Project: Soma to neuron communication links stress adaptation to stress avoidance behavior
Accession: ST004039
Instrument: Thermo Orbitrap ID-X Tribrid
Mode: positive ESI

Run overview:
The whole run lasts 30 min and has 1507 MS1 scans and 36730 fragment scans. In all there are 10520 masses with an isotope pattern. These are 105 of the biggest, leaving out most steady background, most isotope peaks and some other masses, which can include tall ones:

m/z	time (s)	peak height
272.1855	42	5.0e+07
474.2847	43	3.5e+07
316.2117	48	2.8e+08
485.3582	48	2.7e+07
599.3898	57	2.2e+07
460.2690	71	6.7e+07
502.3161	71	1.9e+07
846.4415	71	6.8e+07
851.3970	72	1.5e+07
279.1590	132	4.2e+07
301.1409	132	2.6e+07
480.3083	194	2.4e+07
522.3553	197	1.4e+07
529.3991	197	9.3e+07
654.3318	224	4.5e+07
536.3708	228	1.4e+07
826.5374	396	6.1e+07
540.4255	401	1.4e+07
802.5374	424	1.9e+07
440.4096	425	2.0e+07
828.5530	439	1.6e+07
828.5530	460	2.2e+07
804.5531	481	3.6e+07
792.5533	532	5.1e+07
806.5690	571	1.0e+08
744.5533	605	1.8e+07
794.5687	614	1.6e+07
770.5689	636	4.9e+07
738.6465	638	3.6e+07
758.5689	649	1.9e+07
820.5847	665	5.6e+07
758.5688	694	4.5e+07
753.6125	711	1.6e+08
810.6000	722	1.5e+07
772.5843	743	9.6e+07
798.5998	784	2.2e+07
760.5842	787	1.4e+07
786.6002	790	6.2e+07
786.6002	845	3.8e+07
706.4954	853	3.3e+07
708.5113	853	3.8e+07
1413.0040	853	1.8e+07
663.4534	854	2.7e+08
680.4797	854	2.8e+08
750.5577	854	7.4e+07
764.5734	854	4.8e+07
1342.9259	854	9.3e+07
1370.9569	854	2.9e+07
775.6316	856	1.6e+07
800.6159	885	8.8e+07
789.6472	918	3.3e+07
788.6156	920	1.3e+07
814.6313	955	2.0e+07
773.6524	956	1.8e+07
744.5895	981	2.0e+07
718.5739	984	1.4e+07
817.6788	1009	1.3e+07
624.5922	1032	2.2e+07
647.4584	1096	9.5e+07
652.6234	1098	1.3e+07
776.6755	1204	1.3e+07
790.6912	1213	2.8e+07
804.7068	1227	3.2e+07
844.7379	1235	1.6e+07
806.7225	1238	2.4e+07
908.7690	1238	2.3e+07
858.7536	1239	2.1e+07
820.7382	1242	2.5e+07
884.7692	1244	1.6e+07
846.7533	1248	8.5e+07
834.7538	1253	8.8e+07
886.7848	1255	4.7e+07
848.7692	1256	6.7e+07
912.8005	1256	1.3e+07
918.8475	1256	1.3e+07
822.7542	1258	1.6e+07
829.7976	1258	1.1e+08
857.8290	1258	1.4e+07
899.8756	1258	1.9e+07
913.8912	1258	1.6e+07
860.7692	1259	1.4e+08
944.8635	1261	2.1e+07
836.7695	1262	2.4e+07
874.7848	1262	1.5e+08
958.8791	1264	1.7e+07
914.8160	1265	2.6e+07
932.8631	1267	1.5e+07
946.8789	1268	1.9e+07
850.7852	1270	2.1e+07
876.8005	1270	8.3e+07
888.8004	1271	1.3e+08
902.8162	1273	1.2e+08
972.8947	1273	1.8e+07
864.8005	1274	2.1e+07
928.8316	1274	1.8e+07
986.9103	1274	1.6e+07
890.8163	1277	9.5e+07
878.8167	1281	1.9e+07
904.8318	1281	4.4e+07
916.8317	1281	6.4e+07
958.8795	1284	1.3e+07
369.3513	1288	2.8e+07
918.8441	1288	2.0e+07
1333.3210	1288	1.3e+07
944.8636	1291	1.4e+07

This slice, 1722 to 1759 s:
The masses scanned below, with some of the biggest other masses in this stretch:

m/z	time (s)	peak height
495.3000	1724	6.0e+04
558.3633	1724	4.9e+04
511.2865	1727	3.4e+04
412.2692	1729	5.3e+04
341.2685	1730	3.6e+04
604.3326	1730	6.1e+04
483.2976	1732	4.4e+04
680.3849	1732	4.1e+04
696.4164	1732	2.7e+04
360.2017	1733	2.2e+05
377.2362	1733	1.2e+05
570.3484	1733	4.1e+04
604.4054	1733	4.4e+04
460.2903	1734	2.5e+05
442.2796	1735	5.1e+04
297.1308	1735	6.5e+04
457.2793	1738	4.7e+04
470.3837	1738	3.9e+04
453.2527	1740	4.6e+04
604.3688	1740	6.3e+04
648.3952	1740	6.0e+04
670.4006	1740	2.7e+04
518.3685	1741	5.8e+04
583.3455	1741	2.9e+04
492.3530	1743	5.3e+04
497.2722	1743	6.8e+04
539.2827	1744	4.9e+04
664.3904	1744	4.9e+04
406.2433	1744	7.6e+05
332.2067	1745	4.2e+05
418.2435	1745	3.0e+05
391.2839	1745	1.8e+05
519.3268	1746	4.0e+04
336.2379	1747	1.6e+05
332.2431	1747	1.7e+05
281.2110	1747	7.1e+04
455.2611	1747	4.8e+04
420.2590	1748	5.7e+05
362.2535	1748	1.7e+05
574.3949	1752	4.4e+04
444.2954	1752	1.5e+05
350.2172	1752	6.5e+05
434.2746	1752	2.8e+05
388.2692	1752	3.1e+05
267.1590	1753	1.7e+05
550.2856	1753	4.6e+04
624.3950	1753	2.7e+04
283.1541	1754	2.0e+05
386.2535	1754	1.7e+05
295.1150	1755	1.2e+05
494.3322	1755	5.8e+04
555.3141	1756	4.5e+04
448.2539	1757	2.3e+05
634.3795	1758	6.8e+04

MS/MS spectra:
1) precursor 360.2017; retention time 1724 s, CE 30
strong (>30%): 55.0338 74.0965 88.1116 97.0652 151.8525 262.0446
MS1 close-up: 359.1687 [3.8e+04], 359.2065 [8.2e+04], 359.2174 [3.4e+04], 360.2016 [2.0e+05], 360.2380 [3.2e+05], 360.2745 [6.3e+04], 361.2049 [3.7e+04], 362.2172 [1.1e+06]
Best ion formula, uncertain: C17H30NO7+. This scan alone may not settle the call. Estimated probability 0.87. The spectrum may be mixed.
Peaks:
- 97.0652: C6H9O+
- 88.1116: C5H14N+
- 74.0965: C4H12N+

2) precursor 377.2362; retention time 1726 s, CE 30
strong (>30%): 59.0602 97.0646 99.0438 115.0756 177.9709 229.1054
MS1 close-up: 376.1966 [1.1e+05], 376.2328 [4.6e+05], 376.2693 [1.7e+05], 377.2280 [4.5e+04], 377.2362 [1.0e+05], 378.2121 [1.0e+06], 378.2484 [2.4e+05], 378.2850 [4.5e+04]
Best ion formula, uncertain: C18H34NO7+. The selected precursor is its M+1 isotope peak. Estimated probability 0.86. The spectrum may be mixed.

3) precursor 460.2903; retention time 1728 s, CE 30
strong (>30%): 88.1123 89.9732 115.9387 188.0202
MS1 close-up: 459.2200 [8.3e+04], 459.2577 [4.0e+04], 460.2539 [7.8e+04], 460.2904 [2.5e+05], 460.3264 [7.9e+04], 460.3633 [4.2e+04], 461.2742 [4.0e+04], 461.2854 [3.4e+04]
Best ion formula, uncertain: C23H42NO8+. This scan alone may not settle the call.

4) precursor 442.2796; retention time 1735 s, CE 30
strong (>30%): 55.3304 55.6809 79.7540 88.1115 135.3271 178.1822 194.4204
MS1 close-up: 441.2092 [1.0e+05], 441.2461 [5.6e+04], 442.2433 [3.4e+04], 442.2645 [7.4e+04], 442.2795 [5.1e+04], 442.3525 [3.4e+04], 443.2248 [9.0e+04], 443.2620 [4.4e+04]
Best ion formula, uncertain: C23H40NO7+. This ion alone may not settle the call. Much of the strong signal is not assigned to this ion. The spectrum may be mixed.

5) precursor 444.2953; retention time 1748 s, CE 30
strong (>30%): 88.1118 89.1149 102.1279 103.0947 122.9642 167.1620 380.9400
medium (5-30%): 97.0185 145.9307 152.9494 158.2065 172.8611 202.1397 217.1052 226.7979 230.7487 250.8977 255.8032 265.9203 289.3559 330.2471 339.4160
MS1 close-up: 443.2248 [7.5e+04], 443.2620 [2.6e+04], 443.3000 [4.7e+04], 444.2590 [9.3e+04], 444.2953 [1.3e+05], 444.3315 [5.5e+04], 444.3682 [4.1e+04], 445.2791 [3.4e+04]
Fragments with one fitting formula: 102.1279 C6H16N+, 88.1118 C5H14N+. Formula: undetermined. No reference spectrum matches. The spectrum may be mixed.

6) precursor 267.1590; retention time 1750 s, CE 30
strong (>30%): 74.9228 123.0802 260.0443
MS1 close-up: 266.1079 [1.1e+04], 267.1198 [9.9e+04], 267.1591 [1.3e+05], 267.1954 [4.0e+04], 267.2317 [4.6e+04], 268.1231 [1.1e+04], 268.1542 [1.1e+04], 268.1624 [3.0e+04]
Best ion formula, uncertain: C15H23O4+. The spectrum may be mixed.

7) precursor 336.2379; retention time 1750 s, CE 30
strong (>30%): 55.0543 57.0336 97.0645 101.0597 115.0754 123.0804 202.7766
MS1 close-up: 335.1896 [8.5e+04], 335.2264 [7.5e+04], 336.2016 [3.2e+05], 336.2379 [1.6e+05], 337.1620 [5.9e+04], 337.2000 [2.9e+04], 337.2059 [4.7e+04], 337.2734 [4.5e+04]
Composition C16H34NO6+; not identified further. This scan alone may not settle the call. Estimated probability 0.95. The spectrum may be mixed.
Peaks:
- 123.0804: C8H11O+
- 115.0754: C6H11O2+
- 101.0597: C5H9O2+
- 97.0645: C6H9O+
- 57.0336: C3H5O+
- 55.0543: C4H7+

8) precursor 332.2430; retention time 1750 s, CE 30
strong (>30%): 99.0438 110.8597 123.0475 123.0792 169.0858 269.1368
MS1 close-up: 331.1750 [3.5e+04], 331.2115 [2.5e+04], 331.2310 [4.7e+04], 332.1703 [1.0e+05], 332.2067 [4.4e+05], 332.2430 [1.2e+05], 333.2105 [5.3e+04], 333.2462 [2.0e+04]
Best ion formula, uncertain: C17H34NO5+. This scan alone may not settle the call. Estimated probability 0.85. The spectrum may be mixed.
Peaks:
- 169.0858: C9H13O3+
- 123.0792: C8H11O+
- 99.0438: C5H7O2+

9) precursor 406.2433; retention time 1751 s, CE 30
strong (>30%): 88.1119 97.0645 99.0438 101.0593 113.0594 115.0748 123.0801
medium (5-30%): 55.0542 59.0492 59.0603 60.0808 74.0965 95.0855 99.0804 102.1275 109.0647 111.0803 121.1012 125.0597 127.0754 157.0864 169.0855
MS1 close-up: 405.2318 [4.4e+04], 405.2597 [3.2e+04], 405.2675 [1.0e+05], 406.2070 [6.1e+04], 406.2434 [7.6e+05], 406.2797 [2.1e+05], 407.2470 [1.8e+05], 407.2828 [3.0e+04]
Best ion formula, uncertain: C19H36NO8+. Estimated probability 0.76.
Peaks:
- 169.0855: C9H13O3+
- 157.0864: C8H13O3+
- 127.0754: C7H11O2+
- 125.0597: C7H9O2+
- 123.0801: C8H11O+
- 121.1012: C9H13+
- 115.0748: C6H11O2+
- 113.0594: C6H9O2+
- 111.0803: C7H11O+
- 109.0647: C7H9O+
- 101.0593: C5H9O2+
- 99.0804: C6H11O+
- 99.0438: C5H7O2+
- 97.0645: C6H9O+
- 95.0855: C7H11+
- 59.0492: C3H7O+
- 55.0542: C4H7+

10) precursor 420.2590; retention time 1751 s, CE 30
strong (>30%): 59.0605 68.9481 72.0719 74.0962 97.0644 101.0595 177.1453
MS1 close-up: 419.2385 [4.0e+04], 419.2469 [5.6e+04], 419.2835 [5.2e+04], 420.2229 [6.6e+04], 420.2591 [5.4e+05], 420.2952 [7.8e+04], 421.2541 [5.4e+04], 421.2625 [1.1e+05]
Best ion formula, uncertain: C20H38NO8+. This scan alone may not settle the call. Much of the strong signal is not assigned to this ion.

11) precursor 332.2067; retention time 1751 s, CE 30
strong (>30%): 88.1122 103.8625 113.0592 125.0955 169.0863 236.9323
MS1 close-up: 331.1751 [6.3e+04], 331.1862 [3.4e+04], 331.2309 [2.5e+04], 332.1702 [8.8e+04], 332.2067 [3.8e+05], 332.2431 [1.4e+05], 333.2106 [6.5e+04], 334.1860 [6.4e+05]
Composition C16H30NO6+; not identified further. This scan alone may not settle the call. Estimated probability 0.91.
Peaks:
- 169.0863: C9H13O3+ (loss of C7H17NO3)
- 125.0955: C8H13O+
- 113.0592: C6H9O2+
- 88.1122: C5H14N+

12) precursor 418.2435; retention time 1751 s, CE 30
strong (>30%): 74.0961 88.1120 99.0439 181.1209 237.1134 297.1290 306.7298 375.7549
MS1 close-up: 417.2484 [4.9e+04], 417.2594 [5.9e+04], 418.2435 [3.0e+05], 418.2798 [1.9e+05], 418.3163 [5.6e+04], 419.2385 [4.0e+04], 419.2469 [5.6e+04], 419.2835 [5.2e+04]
Best ion formula, uncertain: C20H36NO8+. This ion alone may not settle the call.

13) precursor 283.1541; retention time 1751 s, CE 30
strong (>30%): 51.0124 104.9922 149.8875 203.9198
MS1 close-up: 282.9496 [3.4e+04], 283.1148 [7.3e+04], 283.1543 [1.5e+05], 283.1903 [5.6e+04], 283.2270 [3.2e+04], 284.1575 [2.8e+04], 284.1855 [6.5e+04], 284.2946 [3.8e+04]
Best ion formula, uncertain: C15H23O5+. This ion alone may not settle the call. Much of the strong signal is not assigned to this ion. The spectrum may be mixed.

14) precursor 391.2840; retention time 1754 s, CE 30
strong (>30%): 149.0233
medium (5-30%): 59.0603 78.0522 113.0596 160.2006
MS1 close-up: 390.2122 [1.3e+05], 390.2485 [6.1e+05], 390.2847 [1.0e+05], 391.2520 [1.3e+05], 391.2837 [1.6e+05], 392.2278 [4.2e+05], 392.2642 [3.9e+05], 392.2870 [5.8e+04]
Best ion formula, uncertain: C24H39O4+. Estimated probability 0.68. Likely class: Benzene and substituted derivatives. The spectrum may be mixed.
Peaks:
- 149.0233: C8H5O3+
- 113.0596: C6H9O2+

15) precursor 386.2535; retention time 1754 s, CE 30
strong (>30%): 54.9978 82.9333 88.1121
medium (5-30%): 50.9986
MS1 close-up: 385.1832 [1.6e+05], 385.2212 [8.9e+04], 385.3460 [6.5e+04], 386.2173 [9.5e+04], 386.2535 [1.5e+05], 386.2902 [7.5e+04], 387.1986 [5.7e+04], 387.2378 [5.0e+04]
Best ion formula, uncertain: C20H36NO6+. This scan alone may not settle the call. Estimated probability 0.79. The spectrum may be mixed.
Peaks:
- 88.1121: C5H14N+

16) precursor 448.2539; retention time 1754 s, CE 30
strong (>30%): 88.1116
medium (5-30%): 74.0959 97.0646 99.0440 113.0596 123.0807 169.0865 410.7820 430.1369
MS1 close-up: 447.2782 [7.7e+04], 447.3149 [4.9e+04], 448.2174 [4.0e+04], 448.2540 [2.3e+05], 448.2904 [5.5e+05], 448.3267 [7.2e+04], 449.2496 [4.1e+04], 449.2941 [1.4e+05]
Fragments with one fitting formula: 113.0596 C6H9O2+, 99.0440 C5H7O2+, 97.0646 C6H9O+, 88.1116 C5H14N+, 74.0959 C4H12N+. Formula: undetermined. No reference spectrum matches. The spectrum may be mixed.

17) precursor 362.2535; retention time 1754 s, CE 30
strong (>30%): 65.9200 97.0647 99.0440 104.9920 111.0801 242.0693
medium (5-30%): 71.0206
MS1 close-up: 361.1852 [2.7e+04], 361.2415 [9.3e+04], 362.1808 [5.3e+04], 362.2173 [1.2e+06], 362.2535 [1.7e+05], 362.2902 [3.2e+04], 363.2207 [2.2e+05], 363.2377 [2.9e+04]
Best ion formula, uncertain: C18H36NO6+. Estimated probability 0.69. The spectrum may be mixed.
Peaks:
- 111.0801: C7H11O+
- 99.0440: C5H7O2+
- 97.0647: C6H9O+

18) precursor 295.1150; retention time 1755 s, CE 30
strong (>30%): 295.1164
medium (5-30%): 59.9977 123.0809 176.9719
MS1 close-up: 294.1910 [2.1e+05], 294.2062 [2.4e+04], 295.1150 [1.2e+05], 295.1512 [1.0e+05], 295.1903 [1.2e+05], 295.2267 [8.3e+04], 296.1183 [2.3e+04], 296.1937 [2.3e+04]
Ion C13H20NaO6+, likely [M+Na]+ of C13H20O6; structure open. This ion alone may not settle the call. Estimated probability 0.86. The spectrum may be mixed.
Peaks:
- 295.1164: C13H20NaO6+ (precursor)
- 123.0809: C8H11O+ (loss of C5H9NaO5)

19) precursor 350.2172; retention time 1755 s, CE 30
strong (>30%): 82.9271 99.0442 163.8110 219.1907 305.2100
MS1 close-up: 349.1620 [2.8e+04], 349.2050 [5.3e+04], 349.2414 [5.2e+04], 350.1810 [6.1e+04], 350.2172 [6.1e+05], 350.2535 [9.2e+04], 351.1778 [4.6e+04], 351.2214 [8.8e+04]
Composition C16H32NO7+; not identified further. This scan alone may not settle the call. Much of the strong signal is not assigned to this ion.

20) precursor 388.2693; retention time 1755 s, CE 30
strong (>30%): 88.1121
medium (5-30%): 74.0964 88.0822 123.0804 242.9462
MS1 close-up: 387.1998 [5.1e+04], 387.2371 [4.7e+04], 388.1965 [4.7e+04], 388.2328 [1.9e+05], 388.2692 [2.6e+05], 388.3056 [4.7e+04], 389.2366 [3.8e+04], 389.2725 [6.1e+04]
Best ion formula, uncertain: C20H38NO6+. Estimated probability 0.64. The spectrum may be mixed.
Peaks:
- 123.0804: C8H11O+
- 88.1121: C5H14N+
- 74.0964: C4H12N+

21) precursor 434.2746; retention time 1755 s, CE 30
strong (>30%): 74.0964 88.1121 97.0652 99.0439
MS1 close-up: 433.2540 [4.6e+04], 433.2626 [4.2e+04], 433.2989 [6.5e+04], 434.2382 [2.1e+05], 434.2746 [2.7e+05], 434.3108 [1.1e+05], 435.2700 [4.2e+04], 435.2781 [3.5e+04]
Best ion formula, uncertain: C21H40NO8+. This scan alone may not settle the call. Estimated probability 0.85. The spectrum may be mixed.
Peaks:
- 99.0439: C5H7O2+
- 97.0652: C6H9O+
- 88.1121: C5H14N+
- 74.0964: C4H12N+

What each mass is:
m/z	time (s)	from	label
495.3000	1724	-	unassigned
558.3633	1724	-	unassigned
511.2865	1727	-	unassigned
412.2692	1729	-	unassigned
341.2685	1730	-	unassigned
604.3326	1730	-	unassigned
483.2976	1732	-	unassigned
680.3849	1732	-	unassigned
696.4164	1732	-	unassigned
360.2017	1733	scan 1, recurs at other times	tentatively C17H30NO7+ (the spectrum may be mixed) (perhaps background, or a peak's tail)
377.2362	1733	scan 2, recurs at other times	perhaps an isotope peak of C18H34NO7+ (perhaps background, or a peak's tail)
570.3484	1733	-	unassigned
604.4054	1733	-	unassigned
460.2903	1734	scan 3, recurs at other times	tentatively C23H42NO8+ (perhaps background, or a peak's tail)
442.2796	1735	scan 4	tentatively C23H40NO7+ (the spectrum may be mixed)
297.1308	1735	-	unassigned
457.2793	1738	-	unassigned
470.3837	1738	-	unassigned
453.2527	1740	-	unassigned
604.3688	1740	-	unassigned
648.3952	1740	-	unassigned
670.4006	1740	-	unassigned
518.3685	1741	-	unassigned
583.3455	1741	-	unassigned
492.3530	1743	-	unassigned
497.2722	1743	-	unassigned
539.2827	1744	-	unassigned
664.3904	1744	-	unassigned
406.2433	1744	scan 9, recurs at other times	tentatively C19H36NO8+ (perhaps background, or a peak's tail)
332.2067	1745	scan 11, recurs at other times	probably C16H30NO6+ (perhaps background, or a peak's tail)
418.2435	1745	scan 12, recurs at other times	tentatively C20H36NO8+ (perhaps background, or a peak's tail)
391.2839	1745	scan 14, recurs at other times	tentatively C24H39O4+ (the spectrum may be mixed) (perhaps background, or a peak's tail)
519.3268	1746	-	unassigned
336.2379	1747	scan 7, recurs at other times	probably C16H34NO6+ (the spectrum may be mixed) (perhaps background, or a peak's tail)
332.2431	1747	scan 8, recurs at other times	tentatively C17H34NO5+ (the spectrum may be mixed) (perhaps background, or a peak's tail)
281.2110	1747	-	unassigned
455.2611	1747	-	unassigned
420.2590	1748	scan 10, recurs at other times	tentatively C20H38NO8+ (the spectrum may be mixed) (perhaps background, or a peak's tail)
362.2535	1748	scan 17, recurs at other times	tentatively C18H36NO6+ (the spectrum may be mixed) (perhaps background, or a peak's tail)
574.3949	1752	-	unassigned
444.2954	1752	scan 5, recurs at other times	unassigned (perhaps background, or a peak's tail)
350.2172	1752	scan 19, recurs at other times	probably C16H32NO7+ (the spectrum may be mixed) (perhaps background, or a peak's tail)
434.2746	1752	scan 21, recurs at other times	tentatively C21H40NO8+ (the spectrum may be mixed) (perhaps background, or a peak's tail)
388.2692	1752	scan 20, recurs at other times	tentatively C20H38NO6+ (the spectrum may be mixed) (perhaps background, or a peak's tail)
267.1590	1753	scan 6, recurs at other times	tentatively C15H23O4+ (the spectrum may be mixed) (perhaps background, or a peak's tail)
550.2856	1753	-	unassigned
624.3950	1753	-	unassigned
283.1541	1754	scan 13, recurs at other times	tentatively C15H23O5+ (the spectrum may be mixed) (perhaps background, or a peak's tail)
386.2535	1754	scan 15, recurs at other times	tentatively C20H36NO6+ (the spectrum may be mixed) (perhaps background, or a peak's tail)
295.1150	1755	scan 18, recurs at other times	probably C13H20O6 [M+Na]+ (the spectrum may be mixed) (perhaps background, or a peak's tail)
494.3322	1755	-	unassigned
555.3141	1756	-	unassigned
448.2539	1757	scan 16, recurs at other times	unassigned (perhaps background, or a peak's tail)
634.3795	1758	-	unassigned